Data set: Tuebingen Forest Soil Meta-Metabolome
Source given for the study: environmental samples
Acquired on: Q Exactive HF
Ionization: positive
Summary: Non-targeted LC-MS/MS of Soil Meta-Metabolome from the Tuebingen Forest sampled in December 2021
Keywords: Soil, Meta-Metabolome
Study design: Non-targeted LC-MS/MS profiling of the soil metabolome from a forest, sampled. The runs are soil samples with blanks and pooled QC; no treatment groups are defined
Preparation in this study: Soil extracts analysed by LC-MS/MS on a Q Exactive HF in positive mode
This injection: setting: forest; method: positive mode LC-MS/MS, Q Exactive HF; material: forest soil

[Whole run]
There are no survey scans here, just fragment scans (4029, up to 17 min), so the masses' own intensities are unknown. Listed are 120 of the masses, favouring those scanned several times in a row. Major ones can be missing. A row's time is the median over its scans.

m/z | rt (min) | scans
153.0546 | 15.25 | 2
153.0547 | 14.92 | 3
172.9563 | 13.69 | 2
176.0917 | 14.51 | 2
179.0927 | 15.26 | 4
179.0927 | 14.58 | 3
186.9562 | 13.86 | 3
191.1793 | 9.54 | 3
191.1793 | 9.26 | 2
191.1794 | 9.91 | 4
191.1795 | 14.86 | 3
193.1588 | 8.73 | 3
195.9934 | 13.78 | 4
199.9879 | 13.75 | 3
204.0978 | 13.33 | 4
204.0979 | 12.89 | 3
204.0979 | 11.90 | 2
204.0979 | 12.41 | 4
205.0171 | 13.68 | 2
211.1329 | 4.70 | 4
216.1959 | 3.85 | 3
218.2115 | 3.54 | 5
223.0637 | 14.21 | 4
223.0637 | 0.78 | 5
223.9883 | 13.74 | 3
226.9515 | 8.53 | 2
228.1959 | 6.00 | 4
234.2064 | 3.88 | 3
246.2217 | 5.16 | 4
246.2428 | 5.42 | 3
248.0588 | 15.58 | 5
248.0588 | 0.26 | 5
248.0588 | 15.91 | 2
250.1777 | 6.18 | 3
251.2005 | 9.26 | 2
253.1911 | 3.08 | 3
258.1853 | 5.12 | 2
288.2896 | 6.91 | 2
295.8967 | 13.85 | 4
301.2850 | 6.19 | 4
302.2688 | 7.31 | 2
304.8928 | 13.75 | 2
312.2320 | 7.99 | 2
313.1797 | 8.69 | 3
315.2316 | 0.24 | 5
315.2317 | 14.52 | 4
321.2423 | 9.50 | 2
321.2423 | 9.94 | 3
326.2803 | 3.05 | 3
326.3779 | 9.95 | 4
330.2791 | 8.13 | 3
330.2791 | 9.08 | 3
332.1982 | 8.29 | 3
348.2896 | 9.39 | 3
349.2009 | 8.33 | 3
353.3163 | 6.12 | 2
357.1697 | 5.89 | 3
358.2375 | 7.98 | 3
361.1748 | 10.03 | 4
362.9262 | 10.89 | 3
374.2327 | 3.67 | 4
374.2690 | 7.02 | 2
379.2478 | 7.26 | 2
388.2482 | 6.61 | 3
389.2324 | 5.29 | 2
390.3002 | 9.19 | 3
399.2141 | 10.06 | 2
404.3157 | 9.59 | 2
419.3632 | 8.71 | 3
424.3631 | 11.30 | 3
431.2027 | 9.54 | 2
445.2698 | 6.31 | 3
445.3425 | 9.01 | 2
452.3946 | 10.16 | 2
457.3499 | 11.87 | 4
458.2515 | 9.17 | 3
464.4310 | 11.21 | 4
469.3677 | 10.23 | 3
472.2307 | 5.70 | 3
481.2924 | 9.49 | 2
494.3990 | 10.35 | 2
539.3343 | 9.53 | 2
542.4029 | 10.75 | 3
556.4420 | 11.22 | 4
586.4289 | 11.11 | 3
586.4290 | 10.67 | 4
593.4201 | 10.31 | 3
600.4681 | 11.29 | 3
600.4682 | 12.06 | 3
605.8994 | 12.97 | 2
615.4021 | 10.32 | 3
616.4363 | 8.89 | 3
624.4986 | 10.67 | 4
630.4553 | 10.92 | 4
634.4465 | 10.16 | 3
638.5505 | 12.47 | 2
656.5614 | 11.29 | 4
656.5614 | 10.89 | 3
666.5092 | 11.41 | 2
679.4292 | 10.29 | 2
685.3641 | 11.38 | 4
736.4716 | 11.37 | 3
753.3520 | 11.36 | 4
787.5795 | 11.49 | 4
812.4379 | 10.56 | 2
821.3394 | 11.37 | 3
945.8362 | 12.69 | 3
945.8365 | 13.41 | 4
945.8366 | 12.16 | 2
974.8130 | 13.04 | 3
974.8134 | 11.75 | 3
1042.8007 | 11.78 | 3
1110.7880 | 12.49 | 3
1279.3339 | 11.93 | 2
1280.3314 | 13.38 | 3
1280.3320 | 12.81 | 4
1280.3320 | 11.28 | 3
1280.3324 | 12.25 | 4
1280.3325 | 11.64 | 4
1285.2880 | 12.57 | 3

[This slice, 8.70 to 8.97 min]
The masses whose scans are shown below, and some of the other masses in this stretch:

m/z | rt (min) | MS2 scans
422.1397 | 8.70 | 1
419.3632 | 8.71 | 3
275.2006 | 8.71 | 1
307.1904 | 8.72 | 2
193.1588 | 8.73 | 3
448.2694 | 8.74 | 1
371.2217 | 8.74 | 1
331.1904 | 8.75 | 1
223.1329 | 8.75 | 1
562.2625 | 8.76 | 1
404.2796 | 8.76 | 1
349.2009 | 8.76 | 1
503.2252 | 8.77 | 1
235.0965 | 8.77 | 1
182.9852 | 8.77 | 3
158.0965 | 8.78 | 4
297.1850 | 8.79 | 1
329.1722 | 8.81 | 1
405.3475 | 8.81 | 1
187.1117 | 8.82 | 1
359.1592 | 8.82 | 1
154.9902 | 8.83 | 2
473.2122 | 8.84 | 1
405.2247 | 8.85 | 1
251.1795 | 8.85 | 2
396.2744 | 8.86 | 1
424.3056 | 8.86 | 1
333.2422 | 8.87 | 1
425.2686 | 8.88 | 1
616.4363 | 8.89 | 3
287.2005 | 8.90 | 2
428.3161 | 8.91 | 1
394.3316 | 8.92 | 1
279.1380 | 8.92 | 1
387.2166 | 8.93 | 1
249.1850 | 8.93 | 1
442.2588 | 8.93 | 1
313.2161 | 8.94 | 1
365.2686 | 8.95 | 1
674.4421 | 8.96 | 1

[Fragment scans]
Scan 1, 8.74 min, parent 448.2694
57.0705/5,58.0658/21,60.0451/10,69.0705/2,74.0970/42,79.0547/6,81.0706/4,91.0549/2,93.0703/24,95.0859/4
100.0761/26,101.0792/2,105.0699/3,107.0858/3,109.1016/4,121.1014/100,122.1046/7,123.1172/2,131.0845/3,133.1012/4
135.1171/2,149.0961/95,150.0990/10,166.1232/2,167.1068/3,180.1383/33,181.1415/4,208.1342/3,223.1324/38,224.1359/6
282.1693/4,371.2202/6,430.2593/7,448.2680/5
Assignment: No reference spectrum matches. No confident formula. Small ions: 149.0961 C10H13O+, 100.0761 C5H10NO+, 93.0703 C7H9+, 79.0547 C6H7+, 74.0970 C4H12N+.

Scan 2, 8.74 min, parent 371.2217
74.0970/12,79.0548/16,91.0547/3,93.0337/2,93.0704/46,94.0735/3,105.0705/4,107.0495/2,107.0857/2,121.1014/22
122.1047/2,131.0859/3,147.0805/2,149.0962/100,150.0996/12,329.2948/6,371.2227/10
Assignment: Ion formula probably C23H31O4+. This ion alone may not settle the call. Estimated probability 0.84.
Peak formulas, by exact mass:
- 79.0548 = C6H7+
- 93.0704 = C7H9+
- 105.0705 = C8H9+
- 149.0962 = C10H13O+
- 371.2227 = C23H31O4+ (precursor)

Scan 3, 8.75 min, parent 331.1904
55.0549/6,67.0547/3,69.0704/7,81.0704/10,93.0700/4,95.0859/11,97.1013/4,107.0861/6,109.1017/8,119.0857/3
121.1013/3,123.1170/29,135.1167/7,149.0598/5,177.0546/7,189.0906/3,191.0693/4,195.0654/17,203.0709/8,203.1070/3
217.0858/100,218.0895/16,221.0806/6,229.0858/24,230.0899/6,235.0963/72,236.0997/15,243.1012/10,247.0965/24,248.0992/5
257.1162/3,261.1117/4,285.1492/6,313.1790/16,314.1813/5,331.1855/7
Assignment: The ion is C20H27O4+. Estimated probability 1.00.
Peak formulas, by exact mass:
- 55.0549 = C4H7+
- 69.0704 = C5H9+
- 81.0704 = C6H9+
- 95.0859 = C7H11+
- 107.0861 = C8H11+
- 109.1017 = C8H13+
- 123.1170 = C9H15+
- 135.1167 = C10H15+
- 149.0598 = C9H9O2+
- 177.0546 = C10H9O3+
- 195.0654 = C10H11O4+
- 203.0709 = C12H11O3+
- 217.0858 = C13H13O3+
- 221.0806 = C12H13O4+
- 229.0858 = C14H13O3+
- 235.0963 = C13H15O4+ loss of C7H12
- 243.1012 = C15H15O3+ loss of C5H12O
- 247.0965 = C14H15O4+ loss of C6H12
- 285.1492 = C18H21O3+ loss of C2H6O

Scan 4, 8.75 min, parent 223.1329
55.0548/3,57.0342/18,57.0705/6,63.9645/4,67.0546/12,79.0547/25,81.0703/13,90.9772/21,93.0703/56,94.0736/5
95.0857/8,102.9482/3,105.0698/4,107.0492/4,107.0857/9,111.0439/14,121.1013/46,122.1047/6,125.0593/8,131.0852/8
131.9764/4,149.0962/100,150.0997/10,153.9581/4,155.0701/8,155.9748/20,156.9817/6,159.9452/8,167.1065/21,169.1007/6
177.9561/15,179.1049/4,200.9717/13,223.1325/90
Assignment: The ion is C13H19O3+. Estimated probability 1.00.
Peak formulas, by exact mass:
- 57.0342 = C3H5O+
- 57.0705 = C4H9+
- 67.0546 = C5H7+
- 79.0547 = C6H7+
- 81.0703 = C6H9+
- 93.0703 = C7H9+
- 95.0857 = C7H11+
- 105.0698 = C8H9+
- 107.0492 = C7H7O+
- 107.0857 = C8H11+
- 111.0439 = C6H7O2+
- 125.0593 = C7H9O2+ loss of C6H10O
- 131.0852 = C10H11+ loss of C3H8O3
- 149.0962 = C10H13O+ loss of C3H6O2
- 155.0701 = C8H11O3+ loss of C5H8
- 167.1065 = C10H15O2+ loss of C3H4O
- 169.1007 = C13H13+ loss of 3 H2O
- 223.1325 = C13H19O3+ (precursor)

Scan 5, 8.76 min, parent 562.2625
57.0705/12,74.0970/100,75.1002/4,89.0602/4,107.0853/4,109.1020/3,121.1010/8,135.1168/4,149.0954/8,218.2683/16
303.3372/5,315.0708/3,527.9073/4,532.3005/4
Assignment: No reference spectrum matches. No confident formula. Small ions: 74.0970 C4H12N+.

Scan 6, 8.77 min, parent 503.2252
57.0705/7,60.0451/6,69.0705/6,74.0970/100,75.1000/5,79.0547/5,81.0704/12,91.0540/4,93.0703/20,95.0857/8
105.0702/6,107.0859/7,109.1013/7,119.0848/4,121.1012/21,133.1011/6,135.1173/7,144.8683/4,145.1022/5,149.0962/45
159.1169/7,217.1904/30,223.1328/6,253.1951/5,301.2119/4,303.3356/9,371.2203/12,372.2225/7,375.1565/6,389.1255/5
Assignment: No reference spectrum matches. No confident formula. Small ions: 159.1169 C12H15+, 149.0962 C10H13O+, 135.1173 C10H15+, 109.1013 C8H13+, 107.0859 C8H11+, 105.0702 C8H9+, 95.0857 C7H11+, 93.0703 C7H9+, 81.0704 C6H9+, 74.0970 C4H12N+.

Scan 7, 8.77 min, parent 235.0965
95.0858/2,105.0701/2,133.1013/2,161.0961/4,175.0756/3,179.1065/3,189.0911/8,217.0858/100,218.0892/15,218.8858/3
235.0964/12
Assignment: The ion is C13H15O4+. Estimated probability 1.00.
Peak formulas, by exact mass:
- 189.0911 = C12H13O2+ loss of CH2O2
- 217.0858 = C13H13O3+ loss of H2O
- 235.0964 = C13H15O4+ (precursor)

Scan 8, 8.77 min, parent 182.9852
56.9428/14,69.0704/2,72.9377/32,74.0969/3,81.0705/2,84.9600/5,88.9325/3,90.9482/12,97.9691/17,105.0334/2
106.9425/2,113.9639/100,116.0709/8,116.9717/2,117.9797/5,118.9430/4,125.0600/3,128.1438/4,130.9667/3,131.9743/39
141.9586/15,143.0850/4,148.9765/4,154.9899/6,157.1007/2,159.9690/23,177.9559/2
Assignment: Reads as inorganic or metal-containing ion. Estimated probability 0.80.

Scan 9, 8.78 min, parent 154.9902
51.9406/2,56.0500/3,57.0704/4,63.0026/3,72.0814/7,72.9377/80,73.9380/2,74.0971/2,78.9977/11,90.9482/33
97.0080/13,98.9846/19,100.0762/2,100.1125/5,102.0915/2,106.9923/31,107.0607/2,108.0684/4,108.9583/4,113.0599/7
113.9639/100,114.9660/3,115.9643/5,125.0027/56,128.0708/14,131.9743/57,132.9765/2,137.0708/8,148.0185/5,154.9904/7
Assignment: Likely iron adduct ion: FeC4H7N2O+. Estimated probability 0.90.

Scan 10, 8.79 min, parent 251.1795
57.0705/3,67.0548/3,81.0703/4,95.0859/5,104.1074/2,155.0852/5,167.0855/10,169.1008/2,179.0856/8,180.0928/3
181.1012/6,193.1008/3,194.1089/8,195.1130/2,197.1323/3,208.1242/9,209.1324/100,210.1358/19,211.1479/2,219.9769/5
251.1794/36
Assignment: The ion is C19H23+. Estimated probability 1.00.
Peak formulas, by exact mass:
- 81.0703 = C6H9+
- 95.0859 = C7H11+
- 155.0852 = C12H11+ loss of C7H12
- 167.0855 = C13H11+ loss of C6H12
- 179.0856 = C14H11+ loss of C5H12
- 181.1012 = C14H13+ loss of C5H10
- 209.1324 = C16H17+ loss of C3H6
- 251.1794 = C19H23+ (precursor)

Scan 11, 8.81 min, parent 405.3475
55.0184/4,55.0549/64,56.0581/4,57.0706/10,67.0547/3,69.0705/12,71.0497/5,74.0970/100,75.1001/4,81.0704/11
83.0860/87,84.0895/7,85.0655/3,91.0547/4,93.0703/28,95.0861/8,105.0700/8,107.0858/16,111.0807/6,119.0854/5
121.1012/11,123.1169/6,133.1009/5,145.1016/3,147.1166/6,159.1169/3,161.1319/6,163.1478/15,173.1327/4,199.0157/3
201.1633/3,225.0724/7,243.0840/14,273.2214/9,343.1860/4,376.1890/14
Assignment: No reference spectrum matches. No confident formula. Small ions: 123.1169 C9H15+, 119.0854 C9H11+, 111.0807 C7H11O+, 107.0858 C8H11+, 105.0700 C8H9+, 95.0861 C7H11+, 93.0703 C7H9+, 83.0860 C6H11+, 81.0704 C6H9+, 74.0970 C4H12N+, 71.0497 C4H7O+, 69.0705 C5H9+.

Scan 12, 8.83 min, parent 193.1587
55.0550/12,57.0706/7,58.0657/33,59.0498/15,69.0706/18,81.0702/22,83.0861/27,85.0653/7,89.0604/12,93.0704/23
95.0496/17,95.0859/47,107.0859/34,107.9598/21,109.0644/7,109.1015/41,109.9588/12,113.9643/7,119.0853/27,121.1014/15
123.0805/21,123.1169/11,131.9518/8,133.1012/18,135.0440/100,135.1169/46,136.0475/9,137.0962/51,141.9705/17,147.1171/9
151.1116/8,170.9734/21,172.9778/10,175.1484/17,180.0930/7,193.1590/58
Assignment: C13H21O+; most likely C13H20O as [M+H]+. No structure assigned. Estimated probability 0.80.
Peak formulas, by exact mass:
- 55.0550 = C4H7+
- 57.0706 = C4H9+
- 59.0498 = C3H7O+
- 69.0706 = C5H9+
- 81.0702 = C6H9+
- 83.0861 = C6H11+
- 85.0653 = C5H9O+
- 93.0704 = C7H9+
- 95.0496 = C6H7O+ loss of C7H14
- 95.0859 = C7H11+ loss of C6H10O
- 107.0859 = C8H11+ loss of C5H10O
- 109.0644 = C7H9O+ loss of C6H12
- 109.1015 = C8H13+ loss of C5H8O
- 119.0853 = C9H11+ loss of C4H10O
- 123.0805 = C8H11O+ loss of C5H10
- 123.1169 = C9H15+ loss of C4H6O
- 135.1169 = C10H15+ loss of C3H6O
- 137.0962 = C9H13O+ loss of C4H8
- 147.1171 = C11H15+ loss of C2H6O
- 151.1116 = C10H15O+ loss of C3H6
- 175.1484 = C13H19+ loss of H2O
- 193.1590 = C13H21O+ (precursor)

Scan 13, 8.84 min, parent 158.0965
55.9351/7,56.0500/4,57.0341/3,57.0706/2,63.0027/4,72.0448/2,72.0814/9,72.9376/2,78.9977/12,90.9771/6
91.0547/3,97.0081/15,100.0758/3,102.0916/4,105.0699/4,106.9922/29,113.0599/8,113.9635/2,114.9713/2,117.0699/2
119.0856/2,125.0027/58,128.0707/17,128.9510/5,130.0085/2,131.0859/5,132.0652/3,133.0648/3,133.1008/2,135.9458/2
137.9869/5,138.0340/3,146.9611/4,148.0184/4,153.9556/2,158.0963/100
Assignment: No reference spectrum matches. No confident formula. Small ions: 131.0859 C10H11+, 105.0699 C8H9+, 91.0547 C7H7+, 56.0500 C3H6N+.

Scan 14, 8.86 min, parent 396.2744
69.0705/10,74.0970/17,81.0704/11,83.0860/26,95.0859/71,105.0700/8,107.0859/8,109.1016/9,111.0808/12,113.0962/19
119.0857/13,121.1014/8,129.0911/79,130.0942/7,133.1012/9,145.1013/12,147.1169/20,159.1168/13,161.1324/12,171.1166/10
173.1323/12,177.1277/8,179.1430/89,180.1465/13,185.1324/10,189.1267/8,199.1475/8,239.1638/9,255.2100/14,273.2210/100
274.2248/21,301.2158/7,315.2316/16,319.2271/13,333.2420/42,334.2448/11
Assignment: C22H38NO5+; most likely C22H34O5 as [M+NH4]+. No structure assigned. Estimated probability 0.98.
Peak formulas, by exact mass:
- 69.0705 = C5H9+
- 81.0704 = C6H9+
- 83.0860 = C6H11+
- 95.0859 = C7H11+
- 105.0700 = C8H9+
- 107.0859 = C8H11+
- 109.1016 = C8H13+
- 111.0808 = C7H11O+
- 113.0962 = C7H13O+
- 119.0857 = C9H11+
- 129.0911 = C7H13O2+
- 145.1013 = C11H13+
- 147.1169 = C11H15+
- 159.1168 = C12H15+
- 161.1324 = C12H17+
- 171.1166 = C13H15+
- 173.1323 = C13H17+
- 177.1277 = C12H17O+
- 179.1430 = C12H19O+
- 185.1324 = C14H17+
- 239.1638 = C14H23O3+
- 273.2210 = C19H29O+
- 315.2316 = C21H31O2+
- 319.2271 = C20H31O3+ loss of C2H7NO2

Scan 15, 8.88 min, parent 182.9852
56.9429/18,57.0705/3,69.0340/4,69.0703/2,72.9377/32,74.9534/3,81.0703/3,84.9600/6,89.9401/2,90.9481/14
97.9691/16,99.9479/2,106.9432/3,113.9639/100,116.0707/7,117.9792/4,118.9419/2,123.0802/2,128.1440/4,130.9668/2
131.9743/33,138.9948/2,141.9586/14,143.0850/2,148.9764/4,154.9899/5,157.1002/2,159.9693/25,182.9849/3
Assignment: Reads as inorganic or metal-containing ion. Estimated probability 0.80.

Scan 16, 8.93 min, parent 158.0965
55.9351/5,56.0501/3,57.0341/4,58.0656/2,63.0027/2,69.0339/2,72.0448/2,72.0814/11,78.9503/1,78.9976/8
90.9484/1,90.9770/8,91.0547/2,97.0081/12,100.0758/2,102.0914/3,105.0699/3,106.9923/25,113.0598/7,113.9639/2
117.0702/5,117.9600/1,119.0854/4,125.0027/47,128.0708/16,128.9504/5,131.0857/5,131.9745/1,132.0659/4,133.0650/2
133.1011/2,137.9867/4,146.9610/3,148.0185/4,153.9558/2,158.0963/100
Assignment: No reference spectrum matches. No confident formula. Small ions: 131.0857 C10H11+, 117.0702 C9H9+, 105.0699 C8H9+, 56.0501 C3H6N+.

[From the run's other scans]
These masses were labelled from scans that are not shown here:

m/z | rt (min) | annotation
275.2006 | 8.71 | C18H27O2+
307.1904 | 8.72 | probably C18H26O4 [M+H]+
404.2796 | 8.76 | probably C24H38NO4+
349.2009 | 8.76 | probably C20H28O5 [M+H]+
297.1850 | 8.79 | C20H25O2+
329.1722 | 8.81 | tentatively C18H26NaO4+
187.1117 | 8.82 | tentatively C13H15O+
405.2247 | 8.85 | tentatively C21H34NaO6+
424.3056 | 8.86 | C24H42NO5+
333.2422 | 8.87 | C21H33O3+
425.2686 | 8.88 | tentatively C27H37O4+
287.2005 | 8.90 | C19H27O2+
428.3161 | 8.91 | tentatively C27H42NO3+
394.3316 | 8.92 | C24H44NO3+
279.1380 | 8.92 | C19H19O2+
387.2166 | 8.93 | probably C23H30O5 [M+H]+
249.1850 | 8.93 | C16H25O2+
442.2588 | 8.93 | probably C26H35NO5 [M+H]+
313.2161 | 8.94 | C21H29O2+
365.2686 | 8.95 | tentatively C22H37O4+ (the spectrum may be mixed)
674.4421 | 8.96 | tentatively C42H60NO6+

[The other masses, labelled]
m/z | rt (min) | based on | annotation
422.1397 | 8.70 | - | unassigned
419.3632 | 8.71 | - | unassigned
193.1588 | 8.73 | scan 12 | probably C13H20O [M+H]+
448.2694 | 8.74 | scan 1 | unassigned
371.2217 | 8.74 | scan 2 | tentatively C23H31O4+
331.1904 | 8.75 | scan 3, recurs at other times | C20H27O4+ (perhaps background, or a peak's tail)
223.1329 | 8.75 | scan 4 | C13H19O3+
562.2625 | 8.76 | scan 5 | unassigned
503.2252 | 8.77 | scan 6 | unassigned
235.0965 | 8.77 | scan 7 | C13H15O4+
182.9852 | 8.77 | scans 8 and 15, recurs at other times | probably an inorganic or metal-containing ion (perhaps background, or a peak's tail)
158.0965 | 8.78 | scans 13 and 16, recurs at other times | unassigned (perhaps background, or a peak's tail)
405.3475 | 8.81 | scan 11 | unassigned
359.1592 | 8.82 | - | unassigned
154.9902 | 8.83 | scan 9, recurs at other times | probably an iron adduct ion (perhaps background, or a peak's tail)
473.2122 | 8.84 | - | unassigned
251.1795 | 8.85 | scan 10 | C19H23+
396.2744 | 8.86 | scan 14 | probably C22H34O5 [M+NH4]+
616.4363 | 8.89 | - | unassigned